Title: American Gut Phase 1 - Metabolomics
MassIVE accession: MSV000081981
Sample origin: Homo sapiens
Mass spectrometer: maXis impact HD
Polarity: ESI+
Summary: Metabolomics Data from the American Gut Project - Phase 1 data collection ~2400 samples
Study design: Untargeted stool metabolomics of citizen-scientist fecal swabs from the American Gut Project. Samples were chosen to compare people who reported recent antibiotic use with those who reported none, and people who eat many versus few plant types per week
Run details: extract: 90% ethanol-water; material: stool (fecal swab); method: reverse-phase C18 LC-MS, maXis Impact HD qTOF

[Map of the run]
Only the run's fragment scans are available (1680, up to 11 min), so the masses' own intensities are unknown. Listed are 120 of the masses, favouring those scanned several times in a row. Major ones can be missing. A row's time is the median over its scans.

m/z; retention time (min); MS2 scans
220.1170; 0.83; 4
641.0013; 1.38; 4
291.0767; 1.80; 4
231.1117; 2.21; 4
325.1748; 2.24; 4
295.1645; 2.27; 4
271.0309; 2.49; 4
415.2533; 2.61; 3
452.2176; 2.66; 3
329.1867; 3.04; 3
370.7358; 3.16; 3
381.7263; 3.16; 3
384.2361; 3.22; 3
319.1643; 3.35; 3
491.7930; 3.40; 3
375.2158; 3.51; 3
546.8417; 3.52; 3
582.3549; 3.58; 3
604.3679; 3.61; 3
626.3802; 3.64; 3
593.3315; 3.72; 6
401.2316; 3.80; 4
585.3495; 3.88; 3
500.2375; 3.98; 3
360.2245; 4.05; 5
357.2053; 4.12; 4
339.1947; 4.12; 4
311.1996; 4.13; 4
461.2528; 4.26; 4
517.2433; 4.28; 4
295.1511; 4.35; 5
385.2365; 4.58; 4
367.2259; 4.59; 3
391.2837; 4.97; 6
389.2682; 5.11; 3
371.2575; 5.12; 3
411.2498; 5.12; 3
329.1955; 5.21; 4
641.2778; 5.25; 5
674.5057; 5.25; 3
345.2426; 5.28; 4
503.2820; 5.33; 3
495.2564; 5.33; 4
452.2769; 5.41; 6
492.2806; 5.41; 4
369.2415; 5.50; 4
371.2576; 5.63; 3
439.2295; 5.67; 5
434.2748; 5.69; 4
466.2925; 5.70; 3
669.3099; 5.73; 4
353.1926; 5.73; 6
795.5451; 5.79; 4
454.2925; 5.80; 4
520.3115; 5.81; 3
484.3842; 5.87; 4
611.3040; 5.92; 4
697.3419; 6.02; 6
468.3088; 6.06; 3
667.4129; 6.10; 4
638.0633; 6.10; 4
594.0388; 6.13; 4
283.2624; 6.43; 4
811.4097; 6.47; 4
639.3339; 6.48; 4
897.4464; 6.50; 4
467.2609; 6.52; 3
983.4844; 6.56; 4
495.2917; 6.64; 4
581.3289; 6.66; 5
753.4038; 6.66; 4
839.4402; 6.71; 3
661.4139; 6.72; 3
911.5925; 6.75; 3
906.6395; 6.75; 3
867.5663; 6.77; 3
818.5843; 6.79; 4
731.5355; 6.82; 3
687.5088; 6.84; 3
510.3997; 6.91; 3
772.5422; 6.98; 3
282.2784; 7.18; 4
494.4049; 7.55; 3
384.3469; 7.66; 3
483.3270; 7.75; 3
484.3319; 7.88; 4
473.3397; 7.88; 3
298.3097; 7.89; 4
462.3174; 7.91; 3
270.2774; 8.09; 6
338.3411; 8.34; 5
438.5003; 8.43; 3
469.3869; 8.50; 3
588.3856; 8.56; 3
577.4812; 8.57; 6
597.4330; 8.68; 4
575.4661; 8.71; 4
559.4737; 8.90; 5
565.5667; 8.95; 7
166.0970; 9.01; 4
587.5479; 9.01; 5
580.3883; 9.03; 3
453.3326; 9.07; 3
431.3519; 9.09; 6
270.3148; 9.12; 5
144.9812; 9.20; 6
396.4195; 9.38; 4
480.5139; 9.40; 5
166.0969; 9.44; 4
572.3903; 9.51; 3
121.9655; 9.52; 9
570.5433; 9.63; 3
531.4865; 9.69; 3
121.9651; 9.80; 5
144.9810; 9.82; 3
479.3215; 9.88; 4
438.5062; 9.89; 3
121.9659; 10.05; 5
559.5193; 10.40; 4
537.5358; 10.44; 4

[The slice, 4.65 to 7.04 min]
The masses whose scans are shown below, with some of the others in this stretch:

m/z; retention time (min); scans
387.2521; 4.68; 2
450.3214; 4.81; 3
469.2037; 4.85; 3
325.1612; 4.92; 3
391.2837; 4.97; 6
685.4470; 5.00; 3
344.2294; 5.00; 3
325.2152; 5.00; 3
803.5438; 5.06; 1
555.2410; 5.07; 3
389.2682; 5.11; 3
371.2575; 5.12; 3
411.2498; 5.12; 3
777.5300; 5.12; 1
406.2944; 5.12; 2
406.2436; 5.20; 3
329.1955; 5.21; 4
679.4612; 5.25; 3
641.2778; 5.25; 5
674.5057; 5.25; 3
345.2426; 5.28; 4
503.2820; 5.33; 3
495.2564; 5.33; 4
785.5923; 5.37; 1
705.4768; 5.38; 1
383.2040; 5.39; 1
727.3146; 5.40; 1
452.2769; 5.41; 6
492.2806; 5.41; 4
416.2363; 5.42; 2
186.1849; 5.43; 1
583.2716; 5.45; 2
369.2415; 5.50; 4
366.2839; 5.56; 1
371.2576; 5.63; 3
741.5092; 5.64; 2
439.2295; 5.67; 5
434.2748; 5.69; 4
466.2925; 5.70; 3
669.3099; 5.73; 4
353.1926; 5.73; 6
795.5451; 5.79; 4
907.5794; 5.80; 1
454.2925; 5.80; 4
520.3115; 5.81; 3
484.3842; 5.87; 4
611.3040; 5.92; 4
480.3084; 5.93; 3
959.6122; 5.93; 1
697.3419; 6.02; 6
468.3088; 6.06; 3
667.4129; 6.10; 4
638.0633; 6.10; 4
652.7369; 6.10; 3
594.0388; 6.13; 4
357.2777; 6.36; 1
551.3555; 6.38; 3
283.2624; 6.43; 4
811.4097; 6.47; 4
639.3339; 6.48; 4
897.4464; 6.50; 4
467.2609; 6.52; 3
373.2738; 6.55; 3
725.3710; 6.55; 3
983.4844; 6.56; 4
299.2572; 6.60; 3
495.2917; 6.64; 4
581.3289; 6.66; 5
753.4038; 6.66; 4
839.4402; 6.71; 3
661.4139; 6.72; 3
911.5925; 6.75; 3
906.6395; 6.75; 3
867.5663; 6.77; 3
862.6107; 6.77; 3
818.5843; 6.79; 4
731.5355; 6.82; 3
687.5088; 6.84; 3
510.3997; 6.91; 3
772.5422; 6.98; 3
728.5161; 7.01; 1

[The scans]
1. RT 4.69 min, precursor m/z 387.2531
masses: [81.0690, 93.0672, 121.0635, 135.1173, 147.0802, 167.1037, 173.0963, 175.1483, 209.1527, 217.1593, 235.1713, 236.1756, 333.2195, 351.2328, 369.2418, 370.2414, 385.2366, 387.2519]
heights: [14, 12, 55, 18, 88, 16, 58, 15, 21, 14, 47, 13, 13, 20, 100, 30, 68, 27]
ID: Ion C24H35O4+, likely [M+H]+ of C24H34O4; structure open. (p = 0.95). Likely class: Steroids and steroid derivatives.
Possible structures for C24H34O4 [M+H]+ (probability):
  CC12C=CC(=O)C=C1CCC1C2CCC2(C)C(C(CO)CCC(=O)O)CCC12, p=0.09
  12alpha-Hydroxy-3-oxochola-1,4-dien-24-oic Acid, CC(CCC(=O)O)C1CCC2C3CCC4=CC(=O)C=CC4(C)C3CC(O)C12C, p=0.04
  none of these, p=0.87
Peaks:
  81.0690 C6H9+
  135.1173 C10H15+
  147.0802 C10H11O+
  173.0963 C12H13O+
  175.1483 C13H19+
  209.1527 C13H21O2+
  217.1593 C15H21O+
  333.2195 C24H29O+
  351.2328 C24H31O2+
  369.2418 C24H33O3+
  387.2519 C24H35O4+ precursor

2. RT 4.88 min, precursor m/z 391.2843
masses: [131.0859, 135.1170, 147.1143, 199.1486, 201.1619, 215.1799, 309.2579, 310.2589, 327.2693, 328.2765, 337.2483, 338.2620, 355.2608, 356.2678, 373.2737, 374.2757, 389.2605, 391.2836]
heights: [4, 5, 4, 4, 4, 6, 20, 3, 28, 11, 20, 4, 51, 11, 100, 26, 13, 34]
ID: Tentative: 12-Ketolithocholic acid (C24H38O4, [M+H]+), CC(CCC(=O)O)C1CCC2C3CCC4CC(O)CCC4(C)C3CC(=O)C12C, or a close isomer. Could also be 3a,7k-chenodeoxy-cholic-acid (CC(CCC(=O)O)C1CCC2C3C(=O)CC4CC(O)CCC4(C)C3CCC12C). Class: Lipids and lipid-like molecules / Steroids and steroid derivatives.
Peaks:
  199.1486 C15H19+
  215.1799 C16H23+
  309.2579 C23H33+
  327.2693 C23H35O+
  328.2765 C23H36O+•
  355.2608 C24H35O2+
  373.2737 C24H37O3+
  391.2836 C24H39O4+ precursor

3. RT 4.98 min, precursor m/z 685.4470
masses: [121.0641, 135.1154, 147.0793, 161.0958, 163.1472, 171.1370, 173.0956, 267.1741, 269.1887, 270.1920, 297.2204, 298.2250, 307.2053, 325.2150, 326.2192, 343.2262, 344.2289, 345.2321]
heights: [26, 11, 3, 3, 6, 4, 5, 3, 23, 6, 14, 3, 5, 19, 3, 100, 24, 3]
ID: Composition C44H61O6+; not identified further. (p = 0.93). Likely class: Steroids and steroid derivatives.
Peaks:
  121.0641 C8H9O+
  163.1472 C12H19+
  173.0956 C12H13O+
  269.1887 C19H25O+
  297.2204 C21H29O+
  307.2053 C22H27O+
  325.2150 C22H29O2+
  343.2262 C22H31O3+

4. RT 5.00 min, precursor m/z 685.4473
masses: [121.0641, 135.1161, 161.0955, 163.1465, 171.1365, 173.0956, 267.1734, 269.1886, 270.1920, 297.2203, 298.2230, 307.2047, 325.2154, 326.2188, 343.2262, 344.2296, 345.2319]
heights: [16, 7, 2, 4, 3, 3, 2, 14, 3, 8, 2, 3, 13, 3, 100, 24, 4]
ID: Composition C44H61O6+; not identified further. (p = 0.93). Likely class: Steroids and steroid derivatives.
Peaks:
  121.0641 C8H9O+
  135.1161 C10H15+
  269.1886 C19H25O+
  297.2203 C21H29O+
  325.2154 C22H29O2+
  343.2262 C22H31O3+

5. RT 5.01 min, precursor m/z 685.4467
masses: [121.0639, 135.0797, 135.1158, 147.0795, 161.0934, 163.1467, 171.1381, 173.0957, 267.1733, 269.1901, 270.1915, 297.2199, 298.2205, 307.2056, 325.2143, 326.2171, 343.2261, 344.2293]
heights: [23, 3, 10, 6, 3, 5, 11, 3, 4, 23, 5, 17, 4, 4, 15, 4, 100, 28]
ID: Composition C44H61O6+; not identified further. (p = 0.93). Likely class: Steroids and steroid derivatives.
Peaks:
  121.0639 C8H9O+
  135.1158 C10H15+
  147.0795 C10H11O+
  171.1381 C10H19O2+
  267.1733 C19H23O+
  269.1901 C19H25O+
  297.2199 C21H29O+
  325.2143 C22H29O2+
  343.2261 C22H31O3+

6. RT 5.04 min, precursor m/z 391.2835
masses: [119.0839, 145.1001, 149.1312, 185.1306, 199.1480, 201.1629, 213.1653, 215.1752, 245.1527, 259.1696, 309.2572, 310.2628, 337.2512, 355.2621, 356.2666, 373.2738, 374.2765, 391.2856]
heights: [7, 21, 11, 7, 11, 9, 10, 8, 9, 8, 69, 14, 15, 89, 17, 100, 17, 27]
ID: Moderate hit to 12-Ketolithocholic acid, CC12C(=O)CC3C(CCC4CC(O)CCC43C)C1CCC2C(C)CCC(=O)O; C24H38O4 as [M+H]+. The formula is firmer than the structure. (Lipids and lipid-like molecules / Steroids and steroid derivatives).
Peaks:
  145.1001 C11H13+
  149.1312 C11H17+
  199.1480 C15H19+
  201.1629 C15H21+
  245.1527 C16H21O2+
  259.1696 C17H23O2+
  309.2572 C23H33+
  337.2512 C24H33O+
  355.2621 C24H35O2+
  373.2738 C24H37O3+
  391.2856 C24H39O4+ precursor

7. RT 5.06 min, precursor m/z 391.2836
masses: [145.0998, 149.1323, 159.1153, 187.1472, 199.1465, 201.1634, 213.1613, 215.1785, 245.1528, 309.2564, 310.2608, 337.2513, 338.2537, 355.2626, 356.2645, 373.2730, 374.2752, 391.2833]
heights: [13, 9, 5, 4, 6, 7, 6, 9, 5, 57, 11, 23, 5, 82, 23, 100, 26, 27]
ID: C24H38O4, [M+H]+: 12-Ketolithocholic acid or an isomer (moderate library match). CC(CCC(=O)O)C1CCC2C3CCC4CC(O)CCC4(C)C3CC(=O)C12C. (Lipids and lipid-like molecules / Steroids and steroid derivatives).
Peaks:
  149.1323 C11H17+
  201.1634 C15H21+
  215.1785 C16H23+
  245.1528 C16H21O2+
  309.2564 C23H33+
  337.2513 C24H33O+
  355.2626 C24H35O2+
  373.2730 C24H37O3+
  391.2833 C24H39O4+ precursor

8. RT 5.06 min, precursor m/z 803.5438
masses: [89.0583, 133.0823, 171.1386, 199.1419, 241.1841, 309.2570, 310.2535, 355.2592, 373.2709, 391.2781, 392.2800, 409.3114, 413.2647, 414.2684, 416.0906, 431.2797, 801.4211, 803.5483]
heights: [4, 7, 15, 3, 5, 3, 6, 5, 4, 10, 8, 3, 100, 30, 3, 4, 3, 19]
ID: Composition C48H76NaO8+; not identified further. (p = 1.00). Likely class: Steroids and steroid derivatives.
Peaks:
  171.1386 C10H19O2+
  355.2592 C22H36NaO2+
  413.2647 C24H38NaO4+
  803.5483 C48H76NaO8+ precursor

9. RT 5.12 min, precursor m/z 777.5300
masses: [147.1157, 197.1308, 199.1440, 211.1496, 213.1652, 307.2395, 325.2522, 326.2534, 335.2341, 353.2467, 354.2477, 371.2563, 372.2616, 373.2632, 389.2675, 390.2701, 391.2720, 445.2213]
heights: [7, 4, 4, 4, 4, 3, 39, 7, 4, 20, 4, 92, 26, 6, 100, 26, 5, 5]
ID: Composition C48H73O8+; not identified further. (p = 1.00). Likely class: Steroids and steroid derivatives.
Peaks:
  147.1157 C11H15+
  325.2522 C23H33O+
  353.2467 C24H33O2+
  371.2563 C24H35O3+
  389.2675 C24H37O4+
  445.2213 C25H33O7+

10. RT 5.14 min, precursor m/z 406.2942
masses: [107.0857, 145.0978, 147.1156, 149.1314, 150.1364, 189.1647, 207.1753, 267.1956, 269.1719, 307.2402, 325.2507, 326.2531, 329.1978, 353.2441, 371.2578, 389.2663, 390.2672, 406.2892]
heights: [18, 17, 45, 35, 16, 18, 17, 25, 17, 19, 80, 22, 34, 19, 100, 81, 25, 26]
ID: Ion C24H40NO4+, likely [M+NH4]+ of C24H36O4; structure open. (p = 0.93). Likely class: Steroids and steroid derivatives.
Possible structures for C24H36O4 [M+NH4]+ (probability):
  3,12-Diketocholanic acid, CC(CCC(=O)O)C1CCC2C3CCC4CC(=O)CCC4(C)C3CC(=O)C12C, p=0.40
  3,7-Diketocholanic acid, CC(CCC(=O)O)C1CCC2C3C(=O)CC4CC(=O)CCC4(C)C3CCC12C, p=0.03
  none of these, p=0.57
Peaks:
  107.0857 C8H11+
  147.1156 C11H15+
  149.1314 C11H17+
  267.1956 C16H27O3+
  307.2402 C23H31+
  325.2507 C23H33O+
  371.2578 C24H35O3+
  389.2663 C24H37O4+

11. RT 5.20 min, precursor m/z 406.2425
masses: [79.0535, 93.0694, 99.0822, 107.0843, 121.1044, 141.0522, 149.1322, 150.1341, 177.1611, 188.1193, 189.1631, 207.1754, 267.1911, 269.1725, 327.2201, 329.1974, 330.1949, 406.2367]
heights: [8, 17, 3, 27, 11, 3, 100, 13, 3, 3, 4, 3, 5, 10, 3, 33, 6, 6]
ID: Ion C19H36NO8+, likely [M+NH4]+ of C19H32O8; structure open. (p = 0.96). Likely class: Carboxylic acids and derivatives.
Peaks:
  79.0535 C6H7+
  93.0694 C7H9+
  107.0843 C8H11+
  149.1322 C11H17+
  269.1725 C15H25O4+

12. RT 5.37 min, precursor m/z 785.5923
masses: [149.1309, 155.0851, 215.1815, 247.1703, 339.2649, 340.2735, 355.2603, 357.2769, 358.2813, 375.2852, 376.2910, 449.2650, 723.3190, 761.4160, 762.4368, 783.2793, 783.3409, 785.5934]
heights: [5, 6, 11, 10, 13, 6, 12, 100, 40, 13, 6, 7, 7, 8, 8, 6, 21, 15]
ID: Composition C48H81O8+; not identified further. (p = 0.98).
Peaks:
  155.0851 C12H11+
  247.1703 C16H23O2+
  355.2603 C24H35O2+
  357.2769 C24H37O2+
  785.5934 C48H81O8+ precursor

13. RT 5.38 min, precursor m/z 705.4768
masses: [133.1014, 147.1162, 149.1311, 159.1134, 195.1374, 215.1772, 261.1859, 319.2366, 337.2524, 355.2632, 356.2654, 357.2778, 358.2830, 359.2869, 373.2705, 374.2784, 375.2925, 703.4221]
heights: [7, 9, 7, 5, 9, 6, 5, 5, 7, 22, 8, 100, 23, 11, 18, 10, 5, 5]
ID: Low-mass fragments fit 147.1162 C11H15+, 133.1014 C10H13+. Formula: undetermined. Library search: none.

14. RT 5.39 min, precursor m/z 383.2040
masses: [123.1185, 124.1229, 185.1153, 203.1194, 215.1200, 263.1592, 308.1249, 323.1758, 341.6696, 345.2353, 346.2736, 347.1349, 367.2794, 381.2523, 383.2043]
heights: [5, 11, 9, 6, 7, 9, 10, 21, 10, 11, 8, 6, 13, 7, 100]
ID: Ion formula probably C18H32NaO7+. This scan alone may not settle the call.

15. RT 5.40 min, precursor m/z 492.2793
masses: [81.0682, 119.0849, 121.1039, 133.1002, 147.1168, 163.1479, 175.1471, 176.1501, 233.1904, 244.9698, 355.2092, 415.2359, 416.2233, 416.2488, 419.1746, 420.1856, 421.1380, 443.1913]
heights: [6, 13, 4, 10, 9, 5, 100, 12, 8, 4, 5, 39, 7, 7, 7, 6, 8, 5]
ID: Ion C23H42NO10+, likely [M+NH4]+ of C23H38O10; structure open. (p = 0.79). Likely class: Carboxylic acids and derivatives.
Possible structures for C23H38O10 [M+NH4]+ (probability):
  (4,6,7,9-tetraacetyloxy-5-propyldecan-2-yl) acetate, CCCC(C(CC(C)OC(C)=O)OC(C)=O)C(OC(C)=O)C(CC(C)OC(C)=O)OC(C)=O, p=0.09
  CCCC(CC(CC(CC(CC(C)OC(C)=O)OC(C)=O)OC(C)=O)OC(C)=O)OC(C)=O (in silico), p=0.05
  none of these, p=0.86
Peaks:
  119.0849 C9H11+
  133.1002 C10H13+
  147.1168 C11H15+
  163.1479 C12H19+
  175.1471 C13H19+
  233.1904 C16H25O+
  355.2092 C19H31O6+
  416.2488 C17H38NO10+
  420.1856 C18H30NO10+

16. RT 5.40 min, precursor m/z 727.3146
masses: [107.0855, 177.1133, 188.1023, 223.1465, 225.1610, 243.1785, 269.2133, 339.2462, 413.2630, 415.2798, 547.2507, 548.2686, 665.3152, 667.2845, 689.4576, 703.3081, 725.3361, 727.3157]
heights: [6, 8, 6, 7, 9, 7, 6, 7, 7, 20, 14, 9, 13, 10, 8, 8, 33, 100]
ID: Ion formula probably C33H52NaO16+. This scan alone may not settle the call.

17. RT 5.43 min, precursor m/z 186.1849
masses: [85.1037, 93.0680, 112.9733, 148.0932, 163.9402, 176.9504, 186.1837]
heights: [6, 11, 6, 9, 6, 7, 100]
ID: Composition C11H24NO+; not identified further. This scan alone may not settle the call.

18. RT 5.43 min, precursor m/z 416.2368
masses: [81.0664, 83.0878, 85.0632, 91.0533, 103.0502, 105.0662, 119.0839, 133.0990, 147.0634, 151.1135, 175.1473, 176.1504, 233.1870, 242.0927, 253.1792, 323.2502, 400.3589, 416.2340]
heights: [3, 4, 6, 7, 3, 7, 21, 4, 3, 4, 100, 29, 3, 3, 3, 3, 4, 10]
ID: Ion formula probably C23H34N3O2S+. This scan alone may not settle the call. (p = 0.81).
Possible structures for C23H33N3O2S [M+H]+ (probability):
  Cc1cc(C(C)(C)C)cc(C)c1CN1CCN(c2ccc(S(N)(=O)=O)cc2)CC1, p=0.10
  none of these, p=0.90
Peaks:
  91.0533 C7H7+
  105.0662 C3H9N2O2+
  175.1473 C13H19+
  416.2340 C23H34N3O2S+ precursor

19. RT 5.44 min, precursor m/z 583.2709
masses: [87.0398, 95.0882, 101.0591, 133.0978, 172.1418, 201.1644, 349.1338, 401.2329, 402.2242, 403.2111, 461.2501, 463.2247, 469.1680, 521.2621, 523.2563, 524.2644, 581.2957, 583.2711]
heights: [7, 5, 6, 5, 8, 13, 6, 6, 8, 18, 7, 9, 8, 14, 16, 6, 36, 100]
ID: Ion formula probably C27H44NaO12+. This scan alone may not settle the call.

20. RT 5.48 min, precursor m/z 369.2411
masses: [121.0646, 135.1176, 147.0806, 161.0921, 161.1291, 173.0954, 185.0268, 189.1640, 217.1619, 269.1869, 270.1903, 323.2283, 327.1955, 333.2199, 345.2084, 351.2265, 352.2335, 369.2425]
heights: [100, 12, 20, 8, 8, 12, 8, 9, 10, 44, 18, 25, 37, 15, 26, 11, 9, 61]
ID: Ion formula probably C24H33O3+. This scan alone may not settle the call. (p = 0.90).
Possible structures for C24H32O3 [M+H]+ (probability):
  CCC=CCOC1CC2C(CCC3(C)C(=O)CCC23)C2(C)C=CC(=O)C=C12, p=0.08
  CC12C=CC(=O)C=C1CCC1C2CCC2(C)C(OC3=CCCC3O)CCC12 (in silico), p=0.04
  C=CCC1CC2=CC(=O)C=CC2(C)C2CCC3(C)C(OC(C)=O)CCC3C12, p=0.04
  3-Oxochola-1,4,6-trien-24-oic acid, CC(CCC(=O)O)C1CCC2C3C=CC4=CC(=O)C=CC4(C)C3CCC12C, p=0.04
  CC(C=CC(=O)O)C1CCC2C3CCC4=CC(=O)C=CC4(C)C3CCC12C, p=0.04
  none of these, p=0.76
Peaks:
  121.0646 C8H9O+
  147.0806 C10H11O+
  173.0954 C12H13O+
  189.1640 C14H21+
  327.1955 C21H27O3+
  333.2199 C24H29O+
  369.2425 C24H33O3+ precursor

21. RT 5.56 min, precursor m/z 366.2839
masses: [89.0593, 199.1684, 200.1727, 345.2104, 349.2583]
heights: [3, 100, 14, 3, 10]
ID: Ion C18H40NO6+, likely [M+NH4]+ of C18H36O6; structure open. (p = 0.98). Likely class: Fatty Acyls.
Possible structures for C18H36O6 [M+NH4]+ (probability):
  2-[2-[2-(2-hydroxyethoxy)ethoxy]ethoxy]ethyl decanoate, CCCCCCCCCC(=O)OCCOCCOCCOCCO, p=0.43
  none of these, p=0.57
Peaks:
  199.1684 C12H23O2+
  349.2583 C18H37O6+

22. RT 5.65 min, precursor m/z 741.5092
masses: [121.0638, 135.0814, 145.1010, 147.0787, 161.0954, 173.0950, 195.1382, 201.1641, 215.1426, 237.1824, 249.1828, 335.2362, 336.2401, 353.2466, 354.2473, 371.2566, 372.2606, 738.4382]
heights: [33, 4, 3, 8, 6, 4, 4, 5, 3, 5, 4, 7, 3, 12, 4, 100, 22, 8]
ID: Composition C48H69O6+; not identified further. (p = 0.99). Likely class: Steroids and steroid derivatives.
Peaks:
  121.0638 C8H9O+
  161.0954 C11H13O+
  173.0950 C12H13O+
  195.1382 C12H19O2+
  201.1641 C15H21+
  335.2362 C24H31O+
  353.2466 C24H33O2+
  371.2566 C24H35O3+

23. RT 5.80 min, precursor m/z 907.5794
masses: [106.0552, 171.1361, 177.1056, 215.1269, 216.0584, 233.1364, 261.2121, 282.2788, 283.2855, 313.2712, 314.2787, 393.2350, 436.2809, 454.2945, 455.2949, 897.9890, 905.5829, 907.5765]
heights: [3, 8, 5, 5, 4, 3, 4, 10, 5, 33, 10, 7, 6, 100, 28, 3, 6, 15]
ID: Composition C42H89N2O14P2+; not identified further. (p = 1.00). Likely class: Glycerophospholipids.
Peaks:
  215.1269 C11H19O4+
  282.2788 C18H36NO+
  313.2712 C19H37O3+
  436.2809 C21H43NO6P+
  907.5765 C42H89N2O14P2+ precursor

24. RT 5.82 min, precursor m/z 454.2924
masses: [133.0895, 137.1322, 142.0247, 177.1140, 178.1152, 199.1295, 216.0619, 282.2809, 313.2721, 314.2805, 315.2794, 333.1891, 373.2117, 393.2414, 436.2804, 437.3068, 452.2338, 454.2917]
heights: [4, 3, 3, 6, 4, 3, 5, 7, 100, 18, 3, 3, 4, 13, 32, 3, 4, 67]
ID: Level 3: LPE 16:0 | C21H44NO7P | [M+H]+.
Peaks:
  216.0619 C5H15NO6P+
  313.2721 C19H37O3+
  393.2414 C19H38O6P+
  436.2804 C21H43NO6P+
  454.2917 C21H45NO7P+ precursor

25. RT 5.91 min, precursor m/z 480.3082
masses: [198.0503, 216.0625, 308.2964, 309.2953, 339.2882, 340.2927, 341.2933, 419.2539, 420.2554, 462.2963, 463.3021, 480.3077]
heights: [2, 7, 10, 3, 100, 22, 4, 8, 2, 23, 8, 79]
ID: LPE 18:1, C23H46NO7P, [M+H]+; lysophosphatidylethanolamine by its class-specific fragments.
Peaks:
  216.0625 C5H15NO6P+
  339.2882 C21H39O3+
  419.2539 C21H40O6P+
  462.2963 C23H45NO6P+
  480.3077 C23H47NO7P+ precursor

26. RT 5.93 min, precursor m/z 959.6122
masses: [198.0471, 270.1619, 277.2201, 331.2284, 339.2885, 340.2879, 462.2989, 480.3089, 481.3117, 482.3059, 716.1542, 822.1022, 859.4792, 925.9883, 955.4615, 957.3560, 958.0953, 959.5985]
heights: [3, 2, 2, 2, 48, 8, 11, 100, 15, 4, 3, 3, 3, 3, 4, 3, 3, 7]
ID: Appears at about the same time as scan 25, and the two masses fit one molecule, C23H46NO7P, as [M+H]+ there and [2M+H]+ here. So this ion is probably C46H93N2O14P2+.
Peaks:
  339.2885 C21H39O3+
  482.3059 C33H40NO2+
  959.5985 C46H93N2O14P2+ precursor

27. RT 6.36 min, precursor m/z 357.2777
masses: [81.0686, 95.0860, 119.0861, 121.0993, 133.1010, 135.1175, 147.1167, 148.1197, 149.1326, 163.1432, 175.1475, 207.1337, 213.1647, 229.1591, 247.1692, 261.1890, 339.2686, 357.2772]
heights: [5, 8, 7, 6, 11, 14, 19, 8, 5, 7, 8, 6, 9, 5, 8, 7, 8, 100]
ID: Composition C24H37O2+; not identified further. (p = 0.98).
Peaks:
  95.0860 C7H11+
  119.0861 C9H11+
  133.1010 C10H13+
  135.1175 C10H15+
  147.1167 C11H15+
  149.1326 C11H17+
  175.1475 C13H19+
  229.1591 C16H21O+
  247.1692 C16H23O2+
  339.2686 C24H35O+
  357.2772 C24H37O2+ precursor

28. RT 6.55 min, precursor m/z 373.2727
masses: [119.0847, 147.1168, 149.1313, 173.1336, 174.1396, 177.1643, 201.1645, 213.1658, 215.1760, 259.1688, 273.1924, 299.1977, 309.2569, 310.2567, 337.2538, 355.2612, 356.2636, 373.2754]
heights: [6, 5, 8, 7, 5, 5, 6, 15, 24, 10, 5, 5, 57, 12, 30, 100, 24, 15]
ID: Composition C24H37O3+; not identified further. (p = 1.00). Likely class: Steroids and steroid derivatives.
Peaks:
  119.0847 C9H11+
  147.1168 C11H15+
  149.1313 C11H17+
  177.1643 C13H21+
  201.1645 C15H21+
  259.1688 C17H23O2+
  309.2569 C23H33+
  337.2538 C24H33O+
  355.2612 C24H35O2+
  373.2754 C24H37O3+ precursor

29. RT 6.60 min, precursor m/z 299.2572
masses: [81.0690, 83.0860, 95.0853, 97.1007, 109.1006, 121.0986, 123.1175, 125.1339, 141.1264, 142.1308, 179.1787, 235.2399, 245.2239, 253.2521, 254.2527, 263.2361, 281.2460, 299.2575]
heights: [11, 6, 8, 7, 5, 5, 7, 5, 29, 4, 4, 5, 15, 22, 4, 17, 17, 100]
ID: Composition C18H35O3+; not identified further. (p = 1.00).
Peaks:
  81.0690 C6H9+
  83.0860 C6H11+
  95.0853 C7H11+
  97.1007 C7H13+
  109.1006 C8H13+
  123.1175 C9H15+
  141.1264 C9H17O+
  179.1787 C13H23+
  253.2521 C17H33O+
  263.2361 C18H31O+
  281.2460 C18H33O2+
  299.2575 C18H35O3+ precursor

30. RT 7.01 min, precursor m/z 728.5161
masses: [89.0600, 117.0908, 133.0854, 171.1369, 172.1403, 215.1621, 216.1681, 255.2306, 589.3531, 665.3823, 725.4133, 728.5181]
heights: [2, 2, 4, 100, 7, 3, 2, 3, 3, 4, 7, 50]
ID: Ion C36H74NO13+, likely [M+NH4]+ of C36H70O13; structure open. (p = 0.95).
Possible structures for C36H70O13 [M+NH4]+ (probability):
  CCCCCCCC(=O)OCCOCCOCCOCCOCCOCCOCCOCCOCCOCCOC(=O)CCCCCCC, p=0.45
  CCCCCCCC(=O)OCCOCCOCCOCCOCCOCCOCCOCCOCCOCCOC(=O)C(CC)CCCC, p=0.15
  CCCCC(CC)C(=O)OCCOCCOCCOCCOCCOCCOCCOCCOCCOCCOC(=O)C(CC)CCCC, p=0.04
  none of these, p=0.36
Peaks:
  133.0854 C6H13O3+
  171.1369 C10H19O2+
  728.5181 C36H74NO13+ precursor

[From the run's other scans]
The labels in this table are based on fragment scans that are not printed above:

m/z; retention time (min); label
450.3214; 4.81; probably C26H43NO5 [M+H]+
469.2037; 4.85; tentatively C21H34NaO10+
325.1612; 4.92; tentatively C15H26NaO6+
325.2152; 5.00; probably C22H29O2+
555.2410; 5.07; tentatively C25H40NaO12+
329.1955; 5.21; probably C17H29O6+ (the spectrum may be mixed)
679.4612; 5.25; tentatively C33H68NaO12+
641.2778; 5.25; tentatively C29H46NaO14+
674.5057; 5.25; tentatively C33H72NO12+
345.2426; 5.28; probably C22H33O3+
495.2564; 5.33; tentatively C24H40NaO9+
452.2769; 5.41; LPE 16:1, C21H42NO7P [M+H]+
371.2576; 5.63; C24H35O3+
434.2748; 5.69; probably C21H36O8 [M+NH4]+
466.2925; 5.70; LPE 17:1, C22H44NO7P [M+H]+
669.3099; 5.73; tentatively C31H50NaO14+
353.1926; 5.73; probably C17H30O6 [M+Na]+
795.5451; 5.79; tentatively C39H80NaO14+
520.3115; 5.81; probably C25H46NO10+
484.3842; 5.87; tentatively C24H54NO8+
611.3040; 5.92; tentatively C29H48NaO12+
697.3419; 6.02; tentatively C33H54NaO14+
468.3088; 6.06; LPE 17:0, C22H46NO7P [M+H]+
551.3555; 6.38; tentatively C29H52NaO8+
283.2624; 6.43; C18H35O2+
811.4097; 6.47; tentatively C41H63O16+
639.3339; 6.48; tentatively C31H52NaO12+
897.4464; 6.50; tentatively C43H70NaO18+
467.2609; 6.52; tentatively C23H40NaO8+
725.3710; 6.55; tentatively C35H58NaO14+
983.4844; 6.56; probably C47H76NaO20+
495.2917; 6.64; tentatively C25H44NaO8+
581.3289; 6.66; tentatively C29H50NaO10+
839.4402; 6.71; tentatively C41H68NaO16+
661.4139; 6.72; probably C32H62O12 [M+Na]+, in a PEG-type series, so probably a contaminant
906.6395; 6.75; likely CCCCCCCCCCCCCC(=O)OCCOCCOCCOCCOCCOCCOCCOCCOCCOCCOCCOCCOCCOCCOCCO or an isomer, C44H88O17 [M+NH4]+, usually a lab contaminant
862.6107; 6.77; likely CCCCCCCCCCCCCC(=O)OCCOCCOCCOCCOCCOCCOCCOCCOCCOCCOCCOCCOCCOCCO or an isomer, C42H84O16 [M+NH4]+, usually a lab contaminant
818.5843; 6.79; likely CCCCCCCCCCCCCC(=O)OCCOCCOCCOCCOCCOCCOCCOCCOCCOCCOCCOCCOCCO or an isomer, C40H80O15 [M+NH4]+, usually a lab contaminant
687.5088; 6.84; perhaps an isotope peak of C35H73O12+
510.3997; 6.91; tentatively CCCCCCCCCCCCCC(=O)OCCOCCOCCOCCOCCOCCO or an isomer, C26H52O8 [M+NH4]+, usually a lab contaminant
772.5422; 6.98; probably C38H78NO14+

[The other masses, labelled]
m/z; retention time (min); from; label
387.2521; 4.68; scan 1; probably C24H34O4 [M+H]+
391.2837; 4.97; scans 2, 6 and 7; tentatively 12-Ketolithocholic acid or an isomer, C24H38O4 [M+H]+
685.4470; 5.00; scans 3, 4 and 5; C44H61O6+
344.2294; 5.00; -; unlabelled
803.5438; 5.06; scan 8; C48H76NaO8+
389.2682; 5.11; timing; probably [M+H]+ of the molecule that gives 406.2944 (C24H36O4)
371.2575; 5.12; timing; probably [M+H-H2O]+ of the molecule that gives 406.2944 (C24H36O4)
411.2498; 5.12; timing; probably [M+Na]+ of the molecule that gives 406.2944 (C24H36O4)
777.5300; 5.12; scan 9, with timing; probably [2M+H]+ of the molecule that gives 406.2944 (C24H36O4)
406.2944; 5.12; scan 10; probably C24H36O4 [M+NH4]+
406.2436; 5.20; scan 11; probably C19H32O8 [M+NH4]+
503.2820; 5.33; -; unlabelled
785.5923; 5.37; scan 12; C48H81O8+
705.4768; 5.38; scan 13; unlabelled
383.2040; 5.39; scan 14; tentatively C18H32NaO7+
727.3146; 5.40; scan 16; tentatively C33H52NaO16+
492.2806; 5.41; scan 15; probably C23H38O10 [M+NH4]+
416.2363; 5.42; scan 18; tentatively C23H34N3O2S+
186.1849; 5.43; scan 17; probably C11H24NO+
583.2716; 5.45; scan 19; tentatively C27H44NaO12+
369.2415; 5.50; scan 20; tentatively C24H33O3+
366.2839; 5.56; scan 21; probably C18H36O6 [M+NH4]+
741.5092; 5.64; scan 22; C48H69O6+
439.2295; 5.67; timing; probably [M+Na]+ of the molecule that gives 434.2748 (C21H36O8)
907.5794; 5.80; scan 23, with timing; probably [2M+H]+ of the molecule that gives 454.2925 (LPE 16:0)
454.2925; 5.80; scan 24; LPE 16:0, C21H44NO7P [M+H]+
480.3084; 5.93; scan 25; LPE 18:1, C23H46NO7P [M+H]+
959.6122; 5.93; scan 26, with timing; probably [2M+H]+ of the molecule that gives 480.3084 (LPE 18:1)
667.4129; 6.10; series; probably a PEG-type polymer or detergent, one of a series with steps of C2H4O
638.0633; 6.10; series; probably a PEG-type polymer or detergent, one of a series with steps of C2H4O
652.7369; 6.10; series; probably a PEG-type polymer or detergent, one of a series with steps of C2H4O
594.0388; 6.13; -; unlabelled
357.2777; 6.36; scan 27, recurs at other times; C24H37O2+ (perhaps background, or a peak's tail)
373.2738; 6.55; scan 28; C24H37O3+
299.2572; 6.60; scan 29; C18H35O3+
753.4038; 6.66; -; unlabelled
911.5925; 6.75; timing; probably [M+Na]+ of the molecule that gives 906.6395 (C44H88O17), usually a lab contaminant
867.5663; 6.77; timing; probably [M+Na]+ of the molecule that gives 862.6107 (C42H84O16), usually a lab contaminant
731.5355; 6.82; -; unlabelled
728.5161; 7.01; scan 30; probably C36H70O13 [M+NH4]+

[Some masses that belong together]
- At 5.12 min, 5 masses probably come from one molecule, C24H36O4: 406.2944 [M+NH4]+, 389.2682 [M+H]+, 411.2498 [M+Na]+, 371.2575 [M+H-H2O]+ and 777.5300 [2M+H]+.
- At 5.69 min, 2 masses probably come from one molecule, C21H36O8: 434.2748 [M+NH4]+ and 439.2295 [M+Na]+.
- At 5.80 min, 2 masses probably come from one molecule, LPE 16:0 (C21H44NO7P): 454.2925 [M+H]+ and 907.5794 [2M+H]+.
- At 5.93 min, 2 masses probably come from one molecule, LPE 18:1 (C23H46NO7P): 480.3084 [M+H]+ and 959.6122 [2M+H]+.
- At 6.75 min, 2 masses probably come from one molecule, likely CCCCCCCCCCCCCC(=O)OCCOCCOCCOCCOCCOCCOCCOCCOCCOCCOCCOCCOCCOCCOCCO or an isomer (C44H88O17), usually a lab contaminant: 906.6395 [M+NH4]+ and 911.5925 [M+Na]+.
- At 6.77 min, 2 masses probably come from one molecule, likely CCCCCCCCCCCCCC(=O)OCCOCCOCCOCCOCCOCCOCCOCCOCCOCCOCCOCCOCCOCCO or an isomer (C42H84O16), usually a lab contaminant: 862.6107 [M+NH4]+ and 867.5663 [M+Na]+.